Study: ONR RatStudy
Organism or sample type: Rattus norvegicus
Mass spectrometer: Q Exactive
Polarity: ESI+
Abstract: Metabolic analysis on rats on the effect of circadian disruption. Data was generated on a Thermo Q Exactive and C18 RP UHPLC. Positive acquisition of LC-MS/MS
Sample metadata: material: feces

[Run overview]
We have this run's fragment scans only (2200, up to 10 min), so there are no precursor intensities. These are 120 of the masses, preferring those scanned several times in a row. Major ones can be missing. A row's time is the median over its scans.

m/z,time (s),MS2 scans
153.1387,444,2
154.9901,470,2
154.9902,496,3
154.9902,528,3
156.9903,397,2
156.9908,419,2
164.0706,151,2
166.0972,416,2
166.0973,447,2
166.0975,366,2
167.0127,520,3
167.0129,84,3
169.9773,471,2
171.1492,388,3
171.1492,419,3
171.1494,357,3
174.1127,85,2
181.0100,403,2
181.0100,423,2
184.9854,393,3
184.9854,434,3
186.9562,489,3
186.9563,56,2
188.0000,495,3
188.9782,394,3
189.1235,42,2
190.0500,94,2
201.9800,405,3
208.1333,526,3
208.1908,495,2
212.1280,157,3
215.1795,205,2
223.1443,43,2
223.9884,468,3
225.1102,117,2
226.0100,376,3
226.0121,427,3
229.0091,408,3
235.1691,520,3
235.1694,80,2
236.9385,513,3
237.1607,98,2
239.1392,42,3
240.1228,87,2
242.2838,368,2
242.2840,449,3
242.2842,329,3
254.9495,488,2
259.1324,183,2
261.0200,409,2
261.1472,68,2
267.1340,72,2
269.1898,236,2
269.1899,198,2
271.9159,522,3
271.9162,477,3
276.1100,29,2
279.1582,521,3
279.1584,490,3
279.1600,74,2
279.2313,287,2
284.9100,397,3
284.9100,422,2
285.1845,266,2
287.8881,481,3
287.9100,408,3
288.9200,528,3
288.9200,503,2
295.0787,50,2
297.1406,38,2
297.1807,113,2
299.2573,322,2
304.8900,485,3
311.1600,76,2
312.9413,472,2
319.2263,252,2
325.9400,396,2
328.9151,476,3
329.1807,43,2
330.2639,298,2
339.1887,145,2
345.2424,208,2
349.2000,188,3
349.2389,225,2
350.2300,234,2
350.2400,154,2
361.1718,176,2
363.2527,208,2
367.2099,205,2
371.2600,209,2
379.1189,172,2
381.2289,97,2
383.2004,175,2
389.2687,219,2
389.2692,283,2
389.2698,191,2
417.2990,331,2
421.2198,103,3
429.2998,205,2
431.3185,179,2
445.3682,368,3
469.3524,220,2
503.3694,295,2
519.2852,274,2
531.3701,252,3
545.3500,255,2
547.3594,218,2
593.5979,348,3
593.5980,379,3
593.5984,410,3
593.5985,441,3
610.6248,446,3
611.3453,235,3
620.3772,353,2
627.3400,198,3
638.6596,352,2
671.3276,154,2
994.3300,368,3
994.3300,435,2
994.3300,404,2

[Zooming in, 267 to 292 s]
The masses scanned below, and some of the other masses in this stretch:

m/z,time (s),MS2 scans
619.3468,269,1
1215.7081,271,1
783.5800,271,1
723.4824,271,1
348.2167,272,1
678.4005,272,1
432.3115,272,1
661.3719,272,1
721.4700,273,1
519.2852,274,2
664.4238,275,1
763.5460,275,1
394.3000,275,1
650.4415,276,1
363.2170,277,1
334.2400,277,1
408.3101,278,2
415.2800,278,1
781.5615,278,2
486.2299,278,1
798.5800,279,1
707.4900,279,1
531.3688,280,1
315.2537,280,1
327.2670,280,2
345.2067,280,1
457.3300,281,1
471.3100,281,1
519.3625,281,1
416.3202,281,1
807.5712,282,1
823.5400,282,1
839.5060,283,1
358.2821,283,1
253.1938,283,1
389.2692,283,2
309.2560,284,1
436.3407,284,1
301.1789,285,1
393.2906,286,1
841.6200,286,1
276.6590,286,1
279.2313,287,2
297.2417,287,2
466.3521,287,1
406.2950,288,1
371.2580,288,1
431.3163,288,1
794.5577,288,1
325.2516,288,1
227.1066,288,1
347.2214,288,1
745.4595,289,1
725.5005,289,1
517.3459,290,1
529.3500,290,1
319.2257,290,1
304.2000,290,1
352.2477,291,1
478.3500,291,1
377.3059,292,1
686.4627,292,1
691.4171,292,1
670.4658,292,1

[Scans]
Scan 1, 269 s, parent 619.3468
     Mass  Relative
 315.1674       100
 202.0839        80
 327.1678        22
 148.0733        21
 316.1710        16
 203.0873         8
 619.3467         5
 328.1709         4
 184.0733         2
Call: [M+Na]+ of C33H48N4O6, probably Stercobilinogen, CCC1C(=O)NC(Cc2[nH]c(Cc3[nH]c(CC4NC(=O)C(C)C4CC)c(C)c3CCC(=O)O)c(CCC(=O)O)c2C)C1C.
Chance of each structure for C33H48N4O6 [M+Na]+:
- Stercobilinogen, CCC1C(=O)NC(Cc2[nH]c(Cc3[nH]c(CC4NC(=O)C(C)C4CC)c(C)c3CCC(=O)O)c(CCC(=O)O)c2C)C1C, p=0.77
- not listed, p=0.23
Peaks:
- 148.0733 C7H11NNaO+
- 619.3467 C33H48N4NaO6+ (precursor)

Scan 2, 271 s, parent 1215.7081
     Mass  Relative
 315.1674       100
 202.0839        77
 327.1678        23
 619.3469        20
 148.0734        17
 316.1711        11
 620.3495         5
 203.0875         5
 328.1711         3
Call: Appears at about the same time as scan 1, and together they fit one molecule, C33H48N4O6, as [M+Na]+ there and [2M+Na]+ here. The ion is then C66H96N8NaO12+.
Peaks:
- 148.0734 C7H11NNaO+

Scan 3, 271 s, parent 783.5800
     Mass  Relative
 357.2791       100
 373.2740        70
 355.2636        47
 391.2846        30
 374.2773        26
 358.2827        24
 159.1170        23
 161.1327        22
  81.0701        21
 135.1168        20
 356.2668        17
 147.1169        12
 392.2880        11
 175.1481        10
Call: Best ion formula, uncertain: C48H79O8+.
Chance of each structure for C48H78O8 [M+H]+:
- CC(CCC(=O)OC1CCC2(C)C(C1)CC(O)C1C2CC(O)C2(C)C(C(C)CCC(=O)O)CCC12)C1CCC2C3CCC4CC(O)CCC4(C)C3CC(O)C12C, p=0.29
- CC(CCC(=O)O)C1CCC2C3C(O)CC4CC(OC(=O)CCC(C)C5CCC6C7C(O)CC8CC(O)CCC8(C)C7CC(O)C56C)CCC4(C)C3CCC12C, p=0.14
- CC(CCC(=O)OC1CCC2(C)C(C1)CC(O)C1C2CC(O)C2(C)C(C(C)CCC(=O)O)CCC12)C1CCC2C3C(O)CC4CC(O)CCC4(C)C3CCC12C, p=0.04
- not listed, p=0.53
Peaks:
- 81.0701 C6H9+
- 135.1168 C10H15+
- 147.1169 C11H15+
- 159.1170 C12H15+
- 161.1327 C12H17+
- 175.1481 C13H19+
- 355.2636 C24H35O2+
- 357.2791 C24H37O2+
- 373.2740 C24H37O3+
- 391.2846 C24H39O4+

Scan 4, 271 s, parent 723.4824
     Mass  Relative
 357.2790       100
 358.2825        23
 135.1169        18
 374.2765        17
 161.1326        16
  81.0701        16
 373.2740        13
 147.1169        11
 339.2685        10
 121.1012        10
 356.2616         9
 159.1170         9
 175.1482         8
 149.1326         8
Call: Fragments with one fitting formula: 161.1326 C12H17+, 159.1170 C12H15+, 149.1326 C11H17+, 147.1169 C11H15+, 135.1169 C10H15+, 121.1012 C9H13+, 81.0701 C6H9+. No formula scored well. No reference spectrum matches.

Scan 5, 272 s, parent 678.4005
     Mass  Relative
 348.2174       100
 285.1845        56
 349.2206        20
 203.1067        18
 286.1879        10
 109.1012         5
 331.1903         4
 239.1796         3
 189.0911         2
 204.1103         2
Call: Best ion formula, uncertain: C40H56NO8+. Another ion of the same compound would help confirm this.
Peaks:
- 109.1012 C8H13+
- 203.1067 C13H15O2+
- 285.1845 C19H25O2+
- 331.1903 C20H27O4+
- 348.2174 C20H30NO4+

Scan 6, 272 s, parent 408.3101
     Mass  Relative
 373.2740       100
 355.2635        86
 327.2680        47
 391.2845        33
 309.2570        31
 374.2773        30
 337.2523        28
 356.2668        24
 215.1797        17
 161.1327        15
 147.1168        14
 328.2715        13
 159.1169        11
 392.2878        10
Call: [M+NH4]+ of C24H38O4; best candidate, uncertain: 12-Ketolithocholic acid, CC(CCC(=O)O)C1CCC2C3CCC4CC(O)CCC4(C)C3CC(=O)C12C. Likely class: Steroids and steroid derivatives.
Chance of each structure for C24H38O4 [M+NH4]+:
- 12-Ketolithocholic acid, CC(CCC(=O)O)C1CCC2C3CCC4CC(O)CCC4(C)C3CC(=O)C12C, p=0.57
- 7beta-Hydroxy-12-oxo-5beta-cholan-24-oic Acid, CC(CCC(=O)O)C1CCC2C3C(O)CC4CCCCC4(C)C3CC(=O)C12C, p=0.07
- 3a,7k-chenodeoxy-cholic-acid, CC(CCC(=O)O)C1CCC2C3C(=O)CC4CC(O)CCC4(C)C3CCC12C, p=0.06
- not listed, p=0.30
Peaks:
- 147.1168 C11H15+
- 159.1169 C12H15+
- 161.1327 C12H17+
- 215.1797 C16H23+
- 309.2570 C23H33+
- 327.2680 C23H35O+
- 337.2523 C24H33O+
- 355.2635 C24H35O2+ (2 H2O + NH3 lost)
- 373.2740 C24H37O3+ (H2O + NH3 lost)
- 391.2845 C24H39O4+ (NH3 lost)

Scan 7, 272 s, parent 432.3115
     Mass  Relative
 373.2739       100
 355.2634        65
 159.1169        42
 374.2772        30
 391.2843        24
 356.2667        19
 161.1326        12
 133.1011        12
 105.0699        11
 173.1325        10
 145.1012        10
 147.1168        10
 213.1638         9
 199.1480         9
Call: Best ion formula, uncertain: C26H42NO4+. Another ion of the same compound would help confirm this.
Peaks:
- 105.0699 C8H9+
- 133.1011 C10H13+
- 145.1012 C11H13+
- 147.1168 C11H15+
- 159.1169 C12H15+
- 161.1326 C12H17+
- 173.1325 C13H17+
- 199.1480 C15H19+
- 213.1638 C16H21+
- 355.2634 C24H35O2+ (C2H7NO2 lost)
- 373.2739 C24H37O3+ (C2H5NO lost)
- 391.2843 C24H39O4+ (C2H3N lost)

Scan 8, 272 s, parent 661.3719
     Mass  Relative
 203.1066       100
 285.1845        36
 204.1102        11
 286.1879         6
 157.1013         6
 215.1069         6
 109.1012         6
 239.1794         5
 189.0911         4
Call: Best ion formula, uncertain: C40H53O8+.
Chance of each structure for C20H26O4 [2M+H]+:
- CC(C(=O)O)c1ccc2c(c1)CCC1C(C)(C(=O)O)CCCC21C, p=0.26
- not listed, p=0.74
Peaks:
- 109.1012 C8H13+
- 157.1013 C12H13+
- 203.1066 C13H15O2+
- 215.1069 C14H15O2+
- 239.1794 C18H23+
- 285.1845 C19H25O2+

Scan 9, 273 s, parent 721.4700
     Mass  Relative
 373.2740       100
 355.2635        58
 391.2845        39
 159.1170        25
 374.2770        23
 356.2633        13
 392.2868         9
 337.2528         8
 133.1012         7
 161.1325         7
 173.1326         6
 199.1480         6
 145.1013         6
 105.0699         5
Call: Fragments with one fitting formula: 173.1326 C13H17+, 161.1325 C12H17+, 159.1170 C12H15+, 145.1013 C11H13+, 133.1012 C10H13+, 105.0699 C8H9+. No formula scored well. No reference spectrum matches.

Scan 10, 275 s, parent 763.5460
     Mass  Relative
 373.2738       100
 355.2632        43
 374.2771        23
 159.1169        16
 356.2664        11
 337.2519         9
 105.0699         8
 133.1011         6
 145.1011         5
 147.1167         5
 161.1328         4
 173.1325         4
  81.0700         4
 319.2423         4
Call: Fragments with one fitting formula: 159.1169 C12H15+, 133.1011 C10H13+, 105.0699 C8H9+. No formula scored well. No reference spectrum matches.

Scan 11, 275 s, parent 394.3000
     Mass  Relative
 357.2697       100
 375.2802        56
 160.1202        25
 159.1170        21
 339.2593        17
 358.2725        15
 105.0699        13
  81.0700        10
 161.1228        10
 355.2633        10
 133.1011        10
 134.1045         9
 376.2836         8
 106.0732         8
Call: Fragments with one fitting formula: 159.1170 C12H15+, 133.1011 C10H13+, 105.0699 C8H9+, 81.0700 C6H9+. No formula scored well. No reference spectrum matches.

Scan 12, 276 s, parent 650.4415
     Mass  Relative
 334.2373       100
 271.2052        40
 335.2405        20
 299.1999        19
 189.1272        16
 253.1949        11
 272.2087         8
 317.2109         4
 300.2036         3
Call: Best ion formula, uncertain: C40H60NO6+. Another ion of the same compound would help confirm this.
Peaks:
- 189.1272 C13H17O+
- 253.1949 C19H25+
- 271.2052 C19H27O+
- 299.1999 C20H27O2+
- 317.2109 C20H29O3+
- 334.2373 C20H32NO3+

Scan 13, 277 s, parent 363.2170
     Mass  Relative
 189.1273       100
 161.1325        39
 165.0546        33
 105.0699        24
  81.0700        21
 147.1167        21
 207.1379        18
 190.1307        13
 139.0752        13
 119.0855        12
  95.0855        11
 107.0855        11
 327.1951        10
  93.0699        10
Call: Likely formula C21H30O5 ([M+H]+, ion C21H31O5+). A better scan would help confirm this.
Peaks:
- 81.0700 C6H9+
- 93.0699 C7H9+
- 95.0855 C7H11+
- 105.0699 C8H9+
- 107.0855 C8H11+
- 119.0855 C9H11+
- 139.0752 C8H11O2+
- 147.1167 C11H15+
- 161.1325 C12H17+
- 165.0546 C9H9O3+
- 189.1273 C13H17O+
- 207.1379 C13H19O2+
- 327.1951 C21H27O3+ (2 H2O lost)

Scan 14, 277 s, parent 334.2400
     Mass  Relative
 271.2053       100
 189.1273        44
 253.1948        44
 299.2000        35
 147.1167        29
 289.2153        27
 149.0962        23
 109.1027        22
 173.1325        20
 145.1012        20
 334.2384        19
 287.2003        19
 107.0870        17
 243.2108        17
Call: Likely formula C20H28O3 ([M+NH4]+, ion C20H32NO3+).
Chance of each structure for C20H28O3 [M+NH4]+:
- CC(C)(O)c1ccc2c(c1)CCC1C(C)(C(=O)O)CCCC21C, p=0.11
- Majusanic acid E, CC(CO)c1ccc2c(c1)CCC1C(C)(C(=O)O)CCCC21C, p=0.05
- not listed, p=0.84
Peaks:
- 145.1012 C11H13+
- 147.1167 C11H15+
- 149.0962 C10H13O+
- 173.1325 C13H17+
- 189.1273 C13H17O+
- 243.2108 C18H27+ (C2H5NO3 lost)
- 253.1948 C19H25+
- 271.2053 C19H27O+ (CH5NO2 lost)
- 287.2003 C19H27O2+ (CH5NO lost)
- 289.2153 C19H29O2+ (CH3NO lost)
- 299.2000 C20H27O2+ (H2O + NH3 lost)
- 334.2384 C20H32NO3+ (precursor)

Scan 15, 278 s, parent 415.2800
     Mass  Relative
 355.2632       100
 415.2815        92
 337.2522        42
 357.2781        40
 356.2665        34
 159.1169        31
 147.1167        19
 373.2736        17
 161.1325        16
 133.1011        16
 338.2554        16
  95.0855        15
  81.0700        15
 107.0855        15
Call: [M+Na]+ of C24H40O4; probably ChenoDeoxyCholic acid, CC(CCC(=O)O)C1CCC2C3C(O)CC4CC(O)CCC4(C)C3CCC12C or a near isomer. Likely class: Steroids and steroid derivatives.
Peaks:
- 81.0700 C6H9+
- 95.0855 C7H11+
- 107.0855 C8H11+
- 133.1011 C10H13+
- 147.1167 C11H15+
- 159.1169 C12H15+
- 161.1325 C12H17+
- 415.2815 C24H40NaO4+ (precursor)

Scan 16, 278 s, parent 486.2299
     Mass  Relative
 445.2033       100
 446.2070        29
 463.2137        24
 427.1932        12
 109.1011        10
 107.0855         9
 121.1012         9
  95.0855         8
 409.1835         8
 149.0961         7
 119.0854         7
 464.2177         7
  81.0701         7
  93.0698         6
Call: Fragments with one fitting formula: 121.1012 C9H13+, 119.0854 C9H11+, 109.1011 C8H13+, 107.0855 C8H11+, 95.0855 C7H11+, 93.0698 C7H9+, 81.0701 C6H9+. No formula scored well. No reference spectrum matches.

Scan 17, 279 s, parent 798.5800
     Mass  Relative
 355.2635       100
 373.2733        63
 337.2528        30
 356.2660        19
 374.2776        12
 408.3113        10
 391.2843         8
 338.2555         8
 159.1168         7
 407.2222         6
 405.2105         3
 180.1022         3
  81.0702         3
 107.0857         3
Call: [2M+NH4]+ of C24H38O4; a weak lead is 7alpha-hydroxy-3-oxo-5beta-cholan-24-oate, CC(CCC(=O)O)C1CCC2C3C(O)CC4CC(=O)CCC4(C)C3CCC12C or something close to it. Another ion of the same compound would help confirm this.
Peaks:
- 159.1168 C12H15+
- 337.2528 C24H33O+
- 355.2635 C24H35O2+
- 373.2733 C24H37O3+
- 391.2843 C24H39O4+
- 407.2222 C26H31O4+
- 408.3113 C24H42NO4+

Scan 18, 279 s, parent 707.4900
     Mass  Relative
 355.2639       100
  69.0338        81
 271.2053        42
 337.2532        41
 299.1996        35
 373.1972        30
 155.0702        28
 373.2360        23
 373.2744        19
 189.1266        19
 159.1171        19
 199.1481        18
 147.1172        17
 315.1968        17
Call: Fragments with one fitting formula: 159.1171 C12H15+, 147.1172 C11H15+. Ranked ion formulas (unconfirmed): C37H71O12+ 0.09. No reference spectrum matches.

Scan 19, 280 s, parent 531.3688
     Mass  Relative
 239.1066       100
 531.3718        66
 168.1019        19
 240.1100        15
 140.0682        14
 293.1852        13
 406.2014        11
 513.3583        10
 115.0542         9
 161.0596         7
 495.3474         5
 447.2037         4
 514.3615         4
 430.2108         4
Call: Precursor loses H2O to 513.3583. Fragments with one fitting formula: 115.0542 C9H7+. No formula scored well. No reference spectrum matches.

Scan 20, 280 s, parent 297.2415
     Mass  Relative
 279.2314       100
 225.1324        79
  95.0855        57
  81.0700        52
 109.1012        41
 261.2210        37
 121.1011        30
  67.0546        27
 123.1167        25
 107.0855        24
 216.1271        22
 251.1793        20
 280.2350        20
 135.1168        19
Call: Ion formula C18H33O3+; adduct and structure open. A better scan would help confirm this.
Peaks:
- 67.0546 C5H7+
- 81.0700 C6H9+
- 95.0855 C7H11+
- 107.0855 C8H11+
- 109.1012 C8H13+
- 121.1011 C9H13+
- 123.1167 C9H15+
- 135.1168 C10H15+
- 261.2210 C18H29O+ (2 H2O lost)
- 279.2314 C18H31O2+ (H2O lost)

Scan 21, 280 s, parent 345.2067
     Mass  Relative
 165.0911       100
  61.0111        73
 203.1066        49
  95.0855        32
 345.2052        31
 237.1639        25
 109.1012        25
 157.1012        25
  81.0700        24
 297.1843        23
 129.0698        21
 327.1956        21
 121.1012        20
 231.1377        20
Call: Elutes with scan 13, and together they fit one molecule, C21H30O5, as [M+H]+ there and [M+H-H2O]+ here. So this ion is probably C21H29O4+.
Peaks:
- 81.0700 C6H9+
- 95.0855 C7H11+
- 109.1012 C8H13+
- 121.1012 C9H13+
- 129.0698 C10H9+
- 157.1012 C12H13+
- 165.0911 C10H13O2+
- 203.1066 C13H15O2+
- 231.1377 C15H19O2+
- 237.1639 C18H21+
- 297.1843 C20H25O2+ (CH4O2 lost)
- 327.1956 C21H27O3+ (H2O lost)
- 345.2052 C21H29O4+ (precursor)

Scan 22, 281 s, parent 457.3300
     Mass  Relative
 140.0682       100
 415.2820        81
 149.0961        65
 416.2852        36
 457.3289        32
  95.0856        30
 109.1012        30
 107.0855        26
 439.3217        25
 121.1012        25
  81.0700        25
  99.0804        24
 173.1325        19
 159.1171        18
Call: Best ion formula, uncertain: C29H45O4+.
Chance of each structure:
- CC(C)=CCCC1=C2C(CC3(C)C2CC(O)C2C4(C)CCC(O)C(C)C4CCC23C)OC1=O as [M+H]+, p=0.10
- 16-Desacetylfusidic acid, CC(C)=CCCC(C(=O)O)=C1C(O)CC2(C)C1CC(O)C1C3(C)CCC(O)C(C)C3CCC12C as [M+H-H2O]+, p=0.04
- not listed, p=0.86
Peaks:
- 81.0700 C6H9+
- 95.0856 C7H11+
- 99.0804 C6H11O+
- 107.0855 C8H11+
- 109.1012 C8H13+
- 121.1012 C9H13+
- 149.0961 C10H13O+
- 159.1171 C12H15+
- 173.1325 C13H17+
- 415.2820 C26H39O4+ (C3H6 lost)
- 439.3217 C29H43O3+ (H2O lost)
- 457.3289 C29H45O4+ (precursor)

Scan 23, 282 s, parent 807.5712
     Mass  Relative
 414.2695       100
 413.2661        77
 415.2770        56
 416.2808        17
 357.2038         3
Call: Elutes with scan 15, and together they fit one molecule, C24H40O4, as [M+Na]+ there and [2M+Na]+ here. That would make the ion C48H80NaO8+.

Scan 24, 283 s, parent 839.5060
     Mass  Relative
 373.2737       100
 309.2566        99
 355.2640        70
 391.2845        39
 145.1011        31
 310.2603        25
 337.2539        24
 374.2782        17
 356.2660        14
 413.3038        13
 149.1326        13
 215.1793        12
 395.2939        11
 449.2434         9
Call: Fragments with one fitting formula: 149.1326 C11H17+, 145.1011 C11H13+. No formula scored well. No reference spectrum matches.

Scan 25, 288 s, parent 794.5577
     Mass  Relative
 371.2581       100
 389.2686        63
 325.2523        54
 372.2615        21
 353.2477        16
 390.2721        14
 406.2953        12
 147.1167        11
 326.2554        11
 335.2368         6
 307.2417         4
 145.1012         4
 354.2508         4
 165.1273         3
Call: [2M+NH4]+ of C24H36O4; best candidate, uncertain: 3,12-Diketocholanic acid, CC(CCC(=O)O)C1CCC2C3CCC4CC(=O)CCC4(C)C3CC(=O)C12C. Likely class: Steroids and steroid derivatives. Another ion of the same compound would help confirm this.
Peaks:
- 145.1012 C11H13+
- 147.1167 C11H15+
- 307.2417 C23H31+
- 325.2523 C23H33O+
- 335.2368 C24H31O+
- 353.2477 C24H33O2+
- 371.2581 C24H35O3+
- 389.2686 C24H37O4+
- 406.2953 C24H40NO4+

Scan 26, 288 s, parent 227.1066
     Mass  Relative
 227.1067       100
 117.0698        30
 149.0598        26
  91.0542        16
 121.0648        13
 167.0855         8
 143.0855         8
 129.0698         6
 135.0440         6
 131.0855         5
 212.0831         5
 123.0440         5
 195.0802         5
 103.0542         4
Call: [M+H]+ of C15H14O2; best candidate, uncertain: Pinosylvin methyl ether, COc1cc(O)cc(C=Cc2ccccc2)c1. Likely class: Stilbenes.
Chance of each structure for C15H14O2 [M+H]+:
- Pinosylvin methyl ether, COc1cc(O)cc(C=Cc2ccccc2)c1, p=0.65
- C=C1C(OC)=CC(=O)C1C=Cc1ccccc1, p=0.04
- 5-methoxy-2-[(E)-2-phenylethenyl]phenol, COc1ccc(C=Cc2ccccc2)c(O)c1, p=0.03
- not listed, p=0.28
Peaks:
- 91.0542 C7H7+
- 103.0542 C8H7+
- 117.0698 C9H9+
- 121.0648 C8H9O+
- 123.0440 C7H7O2+
- 129.0698 C10H9+ (C5H6O2 lost)
- 131.0855 C10H11+ (C5H4O2 lost)
- 135.0440 C8H7O2+ (C7H8 lost)
- 143.0855 C11H11+ (C4H4O2 lost)
- 149.0598 C9H9O2+ (C6H6 lost)
- 167.0855 C13H11+ (C2H4O2 lost)
- 195.0802 C14H11O+ (CH4O lost)
- 227.1067 C15H15O2+ (precursor)

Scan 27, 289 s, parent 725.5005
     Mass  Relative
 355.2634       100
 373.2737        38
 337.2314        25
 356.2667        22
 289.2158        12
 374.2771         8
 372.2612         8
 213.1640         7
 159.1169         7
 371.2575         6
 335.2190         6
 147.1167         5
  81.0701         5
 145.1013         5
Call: Best ion formula, uncertain: C44H69O8+. Another ion of the same compound would help confirm this.
Peaks:
- 81.0701 C6H9+
- 145.1013 C11H13+
- 147.1167 C11H15+
- 159.1169 C12H15+
- 213.1640 C16H21+
- 289.2158 C19H29O2+
- 335.2190 C20H31O4+
- 355.2634 C24H35O2+
- 371.2575 C24H35O3+
- 373.2737 C24H37O3+

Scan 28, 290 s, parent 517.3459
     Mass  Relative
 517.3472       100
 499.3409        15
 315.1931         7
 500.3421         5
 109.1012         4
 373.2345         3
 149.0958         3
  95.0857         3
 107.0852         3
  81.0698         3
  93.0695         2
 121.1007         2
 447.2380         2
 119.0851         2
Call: Best ion formula, uncertain: C29H50NaO6+.
Peaks:
- 81.0698 C6H9+
- 93.0695 C7H9+
- 95.0857 C7H11+
- 107.0852 C8H11+
- 109.1012 C8H13+
- 119.0851 C9H11+
- 121.1007 C9H13+
- 149.0958 C10H13O+
- 315.1931 C18H28NaO3+
- 373.2345 C21H34NaO4+
- 499.3409 C29H48NaO5+ (H2O lost)
- 517.3472 C29H50NaO6+ (precursor)

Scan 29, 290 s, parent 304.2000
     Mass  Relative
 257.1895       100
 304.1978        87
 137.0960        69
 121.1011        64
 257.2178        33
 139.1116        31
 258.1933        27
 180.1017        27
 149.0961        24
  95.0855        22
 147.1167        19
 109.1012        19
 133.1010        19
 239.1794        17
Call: Fragments with one fitting formula: 147.1167 C11H15+, 133.1010 C10H13+, 121.1011 C9H13+, 109.1012 C8H13+, 95.0855 C7H11+. Ranked ion formulas (unconfirmed): C17H26N3O2+ 0.23. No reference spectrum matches.

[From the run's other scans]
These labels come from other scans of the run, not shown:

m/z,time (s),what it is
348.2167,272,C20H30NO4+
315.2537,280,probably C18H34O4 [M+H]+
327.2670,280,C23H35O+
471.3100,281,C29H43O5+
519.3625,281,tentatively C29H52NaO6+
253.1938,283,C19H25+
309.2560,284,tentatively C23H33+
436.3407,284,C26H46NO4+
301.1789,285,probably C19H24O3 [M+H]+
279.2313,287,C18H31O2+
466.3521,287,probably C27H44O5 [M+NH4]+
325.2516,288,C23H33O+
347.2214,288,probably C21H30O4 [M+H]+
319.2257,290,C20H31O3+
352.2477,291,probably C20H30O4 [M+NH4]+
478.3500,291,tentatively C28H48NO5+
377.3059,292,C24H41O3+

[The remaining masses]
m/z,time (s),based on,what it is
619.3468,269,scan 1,"likely Stercobilinogen, C33H48N4O6 [M+Na]+"
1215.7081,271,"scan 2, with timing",probably [2M+Na]+ of the molecule that gives 619.3468 (likely Stercobilinogen)
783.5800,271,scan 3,tentatively C48H79O8+
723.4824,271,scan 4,unlabelled
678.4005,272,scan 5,tentatively C40H56NO8+
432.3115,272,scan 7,tentatively C26H42NO4+
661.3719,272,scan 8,tentatively C40H53O8+
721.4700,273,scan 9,unlabelled
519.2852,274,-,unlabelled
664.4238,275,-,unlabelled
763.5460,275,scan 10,unlabelled
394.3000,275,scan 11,unlabelled
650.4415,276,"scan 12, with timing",probably [2M+NH4]+ of the molecule that gives 334.2400 (C20H28O3)
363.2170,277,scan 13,probably C21H30O5 [M+H]+
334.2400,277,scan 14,probably C20H28O3 [M+NH4]+
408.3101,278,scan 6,"tentatively 12-Ketolithocholic acid, C24H38O4 [M+NH4]+"
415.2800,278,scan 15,"likely ChenoDeoxyCholic acid or an isomer, C24H40O4 [M+Na]+"
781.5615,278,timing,probably [2M+H]+ of the molecule that gives 408.3101 (tentatively 12-Ketolithocholic acid)
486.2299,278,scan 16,unlabelled
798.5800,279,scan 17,"tentatively 7alpha-hydroxy-3-oxo-5beta-cholan-24-oate or an isomer, C24H38O4 [2M+NH4]+"
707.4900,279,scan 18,unlabelled
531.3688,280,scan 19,unlabelled
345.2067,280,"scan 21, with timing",probably [M+H-H2O]+ of the molecule that gives 363.2170 (C21H30O5)
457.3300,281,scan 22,tentatively C29H45O4+
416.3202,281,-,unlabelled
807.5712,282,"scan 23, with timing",probably [2M+Na]+ of the molecule that gives 415.2800 (likely ChenoDeoxyCholic acid or an isomer)
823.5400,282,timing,probably [2M+K]+ of the molecule that gives 415.2800 (likely ChenoDeoxyCholic acid or an isomer)
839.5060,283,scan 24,unlabelled
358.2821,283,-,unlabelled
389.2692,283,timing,"probably [M+H]+ of the molecule that gives 794.5577 (tentatively 3,12-Diketocholanic acid)"
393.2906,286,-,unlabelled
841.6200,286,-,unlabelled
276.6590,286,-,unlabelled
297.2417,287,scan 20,probably C18H33O3+
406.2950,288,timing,"probably [M+NH4]+ of the molecule that gives 794.5577 (tentatively 3,12-Diketocholanic acid)"
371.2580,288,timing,"probably [M+H-H2O]+ of the molecule that gives 794.5577 (tentatively 3,12-Diketocholanic acid)"
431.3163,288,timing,probably [M+H-H2O]+ of the molecule that gives 466.3521 (C27H44O5)
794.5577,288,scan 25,"tentatively 3,12-Diketocholanic acid, C24H36O4 [2M+NH4]+"
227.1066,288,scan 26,"tentatively Pinosylvin methyl ether, C15H14O2 [M+H]+"
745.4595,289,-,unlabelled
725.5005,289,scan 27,tentatively C44H69O8+
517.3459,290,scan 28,tentatively C29H50NaO6+
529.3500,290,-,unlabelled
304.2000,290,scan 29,unlabelled
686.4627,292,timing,probably [2M+NH4]+ of the molecule that gives 352.2477 (C20H30O4)
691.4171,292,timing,probably [2M+Na]+ of the molecule that gives 352.2477 (C20H30O4)
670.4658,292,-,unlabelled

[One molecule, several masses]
- At 269 s, 2 masses probably come from one molecule, likely Stercobilinogen (C33H48N4O6): 619.3468 [M+Na]+ and 1215.7081 [2M+Na]+.
- At 277 s, 2 masses probably come from one molecule, C21H30O5: 363.2170 [M+H]+ and 345.2067 [M+H-H2O]+.
- At 277 s, 2 masses probably come from one molecule, C20H28O3: 334.2400 [M+NH4]+ and 650.4415 [2M+NH4]+.
- At 278 s, 2 masses probably come from one molecule, tentatively 12-Ketolithocholic acid (C24H38O4): 408.3101 [M+NH4]+ and 781.5615 [2M+H]+.
- At 278 s, 3 masses probably come from one molecule, likely ChenoDeoxyCholic acid or an isomer (C24H40O4): 415.2800 [M+Na]+, 807.5712 [2M+Na]+ and 823.5400 [2M+K]+.
- At 287 s, 2 masses probably come from one molecule, C27H44O5: 466.3521 [M+NH4]+ and 431.3163 [M+H-H2O]+.
- At 288 s, 4 masses probably come from one molecule, tentatively 3,12-Diketocholanic acid (C24H36O4): 794.5577 [2M+NH4]+, 389.2692 [M+H]+, 406.2950 [M+NH4]+ and 371.2580 [M+H-H2O]+.
- At 291 s, 3 masses probably come from one molecule, C20H30O4: 352.2477 [M+NH4]+, 691.4171 [2M+Na]+ and 686.4627 [2M+NH4]+.